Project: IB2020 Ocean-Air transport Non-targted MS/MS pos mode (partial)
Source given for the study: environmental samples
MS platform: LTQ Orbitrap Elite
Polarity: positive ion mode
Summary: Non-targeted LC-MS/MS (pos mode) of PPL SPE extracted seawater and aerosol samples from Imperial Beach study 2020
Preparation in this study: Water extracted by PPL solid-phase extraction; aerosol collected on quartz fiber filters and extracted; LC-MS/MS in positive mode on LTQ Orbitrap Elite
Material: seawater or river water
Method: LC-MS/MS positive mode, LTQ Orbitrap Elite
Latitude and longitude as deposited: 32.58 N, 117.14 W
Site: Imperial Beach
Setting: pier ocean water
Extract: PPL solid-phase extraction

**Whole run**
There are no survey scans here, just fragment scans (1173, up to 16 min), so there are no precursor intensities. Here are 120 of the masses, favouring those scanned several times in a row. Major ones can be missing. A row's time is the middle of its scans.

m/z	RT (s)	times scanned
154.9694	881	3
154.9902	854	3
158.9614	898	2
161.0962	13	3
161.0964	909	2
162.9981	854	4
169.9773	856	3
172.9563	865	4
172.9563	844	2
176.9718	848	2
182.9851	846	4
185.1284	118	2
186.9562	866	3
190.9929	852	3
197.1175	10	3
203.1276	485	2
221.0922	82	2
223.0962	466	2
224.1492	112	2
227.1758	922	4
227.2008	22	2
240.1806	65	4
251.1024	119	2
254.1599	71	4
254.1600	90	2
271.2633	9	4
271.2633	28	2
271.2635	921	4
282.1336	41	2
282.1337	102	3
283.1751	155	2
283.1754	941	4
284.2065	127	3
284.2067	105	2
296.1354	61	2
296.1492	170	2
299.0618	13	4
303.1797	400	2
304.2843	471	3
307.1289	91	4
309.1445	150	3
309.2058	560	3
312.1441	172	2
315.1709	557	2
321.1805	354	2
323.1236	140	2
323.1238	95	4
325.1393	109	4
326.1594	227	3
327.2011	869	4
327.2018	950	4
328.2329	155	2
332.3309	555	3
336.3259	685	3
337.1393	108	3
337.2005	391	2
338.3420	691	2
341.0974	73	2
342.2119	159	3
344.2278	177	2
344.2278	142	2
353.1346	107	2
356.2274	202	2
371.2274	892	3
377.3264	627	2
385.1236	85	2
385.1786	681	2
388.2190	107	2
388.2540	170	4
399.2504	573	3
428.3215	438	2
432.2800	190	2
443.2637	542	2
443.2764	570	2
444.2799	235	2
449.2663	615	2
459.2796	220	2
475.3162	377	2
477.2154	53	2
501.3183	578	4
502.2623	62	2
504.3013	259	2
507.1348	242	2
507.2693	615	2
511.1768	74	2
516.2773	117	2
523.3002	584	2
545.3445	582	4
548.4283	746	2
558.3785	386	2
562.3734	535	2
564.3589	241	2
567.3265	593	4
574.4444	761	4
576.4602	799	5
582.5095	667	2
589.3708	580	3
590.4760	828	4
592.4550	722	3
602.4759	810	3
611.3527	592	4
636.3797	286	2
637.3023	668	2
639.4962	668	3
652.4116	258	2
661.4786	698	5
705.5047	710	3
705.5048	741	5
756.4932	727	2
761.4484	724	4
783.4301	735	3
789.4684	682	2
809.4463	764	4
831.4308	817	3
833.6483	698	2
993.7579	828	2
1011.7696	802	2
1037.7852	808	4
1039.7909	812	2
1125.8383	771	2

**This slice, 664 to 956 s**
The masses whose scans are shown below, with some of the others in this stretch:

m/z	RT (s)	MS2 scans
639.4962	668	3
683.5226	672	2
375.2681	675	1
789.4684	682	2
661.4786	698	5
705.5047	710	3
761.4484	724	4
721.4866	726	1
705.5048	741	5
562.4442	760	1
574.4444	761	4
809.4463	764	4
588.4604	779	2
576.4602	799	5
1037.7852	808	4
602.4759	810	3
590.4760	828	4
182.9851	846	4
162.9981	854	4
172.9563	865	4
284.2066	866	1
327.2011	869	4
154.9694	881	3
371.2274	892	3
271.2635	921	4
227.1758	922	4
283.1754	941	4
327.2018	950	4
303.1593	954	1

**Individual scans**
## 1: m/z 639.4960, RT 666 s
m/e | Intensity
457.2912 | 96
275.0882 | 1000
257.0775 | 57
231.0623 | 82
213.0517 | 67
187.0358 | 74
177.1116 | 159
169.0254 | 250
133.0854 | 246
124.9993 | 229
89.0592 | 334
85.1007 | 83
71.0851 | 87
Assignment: Likely formula C34H71O8P ([M+H]+, ion C34H72O8P+). Confidence 0.80.
Annotated peaks: 71.0851 = C5H11+; 85.1007 = C6H13+; 124.9993 = C2H6O4P+; 169.0254 = C4H10O5P+; 187.0358 = C4H12O6P+; 213.0517 = C6H14O6P+; 231.0623 = C6H16O7P+; 257.0775 = C8H18O7P+; 275.0882 = C8H20O8P+; 457.2912 = C21H46O8P+

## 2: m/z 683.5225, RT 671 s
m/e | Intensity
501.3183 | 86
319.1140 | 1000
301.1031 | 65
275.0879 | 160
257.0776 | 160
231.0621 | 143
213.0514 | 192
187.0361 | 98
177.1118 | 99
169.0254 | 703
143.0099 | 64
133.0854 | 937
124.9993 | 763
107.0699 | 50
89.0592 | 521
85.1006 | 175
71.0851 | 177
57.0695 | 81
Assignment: Small ions: 133.0854 C6H13O3+, 107.0699 C4H11O3+, 89.0592 C4H9O2+, 85.1006 C6H13+, 71.0851 C5H11+, 57.0695 C4H9+. Formula candidates: C36H76O9P+, score 0.15. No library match.

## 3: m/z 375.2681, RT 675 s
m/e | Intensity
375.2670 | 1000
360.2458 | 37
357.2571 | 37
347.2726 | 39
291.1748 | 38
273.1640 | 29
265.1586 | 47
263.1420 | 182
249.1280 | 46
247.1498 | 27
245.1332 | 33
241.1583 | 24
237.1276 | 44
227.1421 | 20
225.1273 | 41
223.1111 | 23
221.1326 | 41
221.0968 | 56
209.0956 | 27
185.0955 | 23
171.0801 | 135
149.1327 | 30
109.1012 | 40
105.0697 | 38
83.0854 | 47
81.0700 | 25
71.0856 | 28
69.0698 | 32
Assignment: Ion formula probably C27H35O+. Confidence 0.76.
Annotated peaks: 69.0698 = C5H9+; 71.0856 = C5H11+; 81.0700 = C6H9+; 83.0854 = C6H11+; 105.0697 = C8H9+; 109.1012 = C8H13+; 149.1327 = C11H17+; 171.0801 = C12H11O+; 185.0955 = C13H13O+; 209.0956 = C15H13O+; 223.1111 = C16H15O+; 225.1273 = C16H17O+; 227.1421 = C16H19O+; 241.1583 = C17H21O+; 263.1420 = C19H19O+; 347.2726 = C26H35+ (CO lost); 357.2571 = C27H33+ (H2O lost); 375.2670 = C27H35O+ precursor

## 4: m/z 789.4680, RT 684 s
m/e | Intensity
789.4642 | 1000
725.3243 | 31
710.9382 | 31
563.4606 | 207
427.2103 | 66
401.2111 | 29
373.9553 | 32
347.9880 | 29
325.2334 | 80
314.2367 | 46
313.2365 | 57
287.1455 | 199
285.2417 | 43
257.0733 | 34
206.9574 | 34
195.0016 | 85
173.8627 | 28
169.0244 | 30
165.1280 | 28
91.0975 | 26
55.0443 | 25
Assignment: Ion formula probably C42H71NaO10P+.
Annotated peaks: 195.0016 = C3H9NaO6P+; 285.2417 = C17H33O3+; 287.1455 = C12H24NaO6+; 313.2365 = C18H33O4+; 325.2334 = C17H34NaO4+; 427.2103 = C25H31O6+; 563.4606 = C33H64NaO5+; 789.4642 = C42H71NaO10P+ precursor

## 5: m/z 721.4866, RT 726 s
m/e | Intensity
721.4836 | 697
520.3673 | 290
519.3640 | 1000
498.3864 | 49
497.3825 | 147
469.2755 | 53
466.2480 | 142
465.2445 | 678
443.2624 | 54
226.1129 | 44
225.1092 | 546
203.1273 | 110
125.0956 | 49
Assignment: Likely formula C39H70O10 ([M+Na]+, ion C39H70NaO10+). Confidence 0.98.
Candidates for C39H70O10 [M+Na]+, with the chance of each: 0.16 CCCCCCCCCCCCCCCC(=O)OCC(COC(=O)CCCCCCCC(=O)OC)OC(=O)CCCCCCCC(=O)OC (in silico); 0.05 CCCCCCCCCCCCCCCC(=O)OC(COC(=O)CCCCCCCC(=O)OC)COC(=O)CCCCCCCC(=O)OC (in silico); 0.79 not listed
Annotated peaks: 125.0956 = C8H13O+; 203.1273 = C10H19O4+; 225.1092 = C10H18NaO4+; 443.2624 = C23H39O8+; 465.2445 = C23H38NaO8+; 469.2755 = C23H42NaO8+; 497.3825 = C29H53O6+; 519.3640 = C29H52NaO6+; 721.4836 = C39H70NaO10+ precursor

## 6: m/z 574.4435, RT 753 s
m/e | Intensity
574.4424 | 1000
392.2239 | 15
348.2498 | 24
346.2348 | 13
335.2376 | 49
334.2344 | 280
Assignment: Likely formula C33H61NO5 ([M+Na]+, ion C33H61NNaO5+). Confidence 0.99.
Candidates for C33H61NO5 [M+Na]+, with the chance of each: 0.24 CC(C)CCCCCCCC=CCCC(=O)OC(CCCCCCCCCCC(C)C)CC(=O)NCC(=O)O; 0.13 2-[8-[(Z)-pentadec-9-enoyl]oxyhexadecanoylamino]acetic acid, CCCCCC=CCCCCCCCC(=O)OC(CCCCCCCC)CCCCCCC(=O)NCC(=O)O; 0.63 not listed
Annotated peaks: 334.2344 = C18H33NNaO3+; 346.2348 = C19H33NNaO3+; 348.2498 = C19H35NNaO3+; 574.4424 = C33H61NNaO5+ precursor

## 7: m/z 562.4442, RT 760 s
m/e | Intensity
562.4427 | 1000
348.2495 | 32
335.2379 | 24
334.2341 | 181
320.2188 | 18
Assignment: Likely formula C32H61NO5 ([M+Na]+, ion C32H61NNaO5+). Confidence 0.99. Likely class: Carboxylic acids and derivatives.
Candidates for C32H61NO5 [M+Na]+, with the chance of each: 0.14 2-(8-tetradecanoyloxyhexadecanoylamino)acetic acid, CCCCCCCCCCCCCC(=O)OC(CCCCCCCC)CCCCCCC(=O)NCC(=O)O; 0.07 CC(C)CCCCCCCCCCC(=O)OC(CCCCCCCCCCC(C)C)CC(=O)NCC(=O)O; 0.06 CCCCCCCCCCCCCC(=O)OC(CCCCCCCCCCCCC)CC(=O)NCC(=O)O (in silico); 0.73 not listed
Annotated peaks: 320.2188 = C17H31NNaO3+; 334.2341 = C18H33NNaO3+; 348.2495 = C19H35NNaO3+; 562.4427 = C32H61NNaO5+ precursor

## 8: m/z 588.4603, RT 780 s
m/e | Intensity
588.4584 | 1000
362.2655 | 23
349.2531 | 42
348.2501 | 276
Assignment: Likely formula C34H63NO5 ([M+Na]+, ion C34H63NNaO5+). Confidence 0.98.
Annotated peaks: 348.2501 = C19H35NNaO3+; 362.2655 = C20H37NNaO3+; 588.4584 = C34H63NNaO5+ precursor

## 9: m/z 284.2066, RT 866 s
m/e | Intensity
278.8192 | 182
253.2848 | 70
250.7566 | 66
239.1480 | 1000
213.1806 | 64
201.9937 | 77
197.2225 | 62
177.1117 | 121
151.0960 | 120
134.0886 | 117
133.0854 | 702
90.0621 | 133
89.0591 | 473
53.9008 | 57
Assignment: Ion formula probably C12H30NO6+. This spectrum alone may not be enough to confirm it. Confidence 0.68.
Annotated peaks: 89.0591 = C4H9O2+; 133.0854 = C6H13O3+; 151.0960 = C6H15O4+; 239.1480 = C10H23O6+ (C2H7N lost)

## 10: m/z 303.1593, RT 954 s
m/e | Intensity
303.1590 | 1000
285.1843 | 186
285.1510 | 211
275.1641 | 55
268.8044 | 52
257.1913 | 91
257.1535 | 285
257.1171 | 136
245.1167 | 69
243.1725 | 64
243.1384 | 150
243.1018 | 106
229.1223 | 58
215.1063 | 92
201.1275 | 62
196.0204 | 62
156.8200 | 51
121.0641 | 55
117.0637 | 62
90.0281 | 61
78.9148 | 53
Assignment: Ion formula probably C18H23O4+.

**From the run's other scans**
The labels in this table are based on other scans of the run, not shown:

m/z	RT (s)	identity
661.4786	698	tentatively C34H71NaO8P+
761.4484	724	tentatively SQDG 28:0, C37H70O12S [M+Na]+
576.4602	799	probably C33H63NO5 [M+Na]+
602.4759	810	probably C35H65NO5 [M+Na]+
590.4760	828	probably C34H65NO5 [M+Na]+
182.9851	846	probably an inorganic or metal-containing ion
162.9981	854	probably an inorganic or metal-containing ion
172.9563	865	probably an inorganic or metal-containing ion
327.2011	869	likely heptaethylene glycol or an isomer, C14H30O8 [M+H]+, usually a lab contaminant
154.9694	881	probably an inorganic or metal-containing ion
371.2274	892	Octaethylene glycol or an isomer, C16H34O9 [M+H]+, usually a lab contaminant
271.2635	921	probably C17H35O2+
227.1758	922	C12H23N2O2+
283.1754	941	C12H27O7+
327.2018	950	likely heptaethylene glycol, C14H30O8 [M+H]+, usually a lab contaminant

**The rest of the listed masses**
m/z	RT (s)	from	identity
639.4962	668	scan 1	probably C34H71O8P [M+H]+
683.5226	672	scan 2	unknown
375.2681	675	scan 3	tentatively C27H35O+
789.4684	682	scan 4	tentatively C42H71NaO10P+
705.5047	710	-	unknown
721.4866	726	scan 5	probably C39H70O10 [M+Na]+
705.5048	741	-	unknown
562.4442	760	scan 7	probably C32H61NO5 [M+Na]+
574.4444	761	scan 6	probably C33H61NO5 [M+Na]+
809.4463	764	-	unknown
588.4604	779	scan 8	probably C34H63NO5 [M+Na]+
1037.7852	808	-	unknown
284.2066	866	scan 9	tentatively C12H30NO6+
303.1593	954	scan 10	tentatively C18H23O4+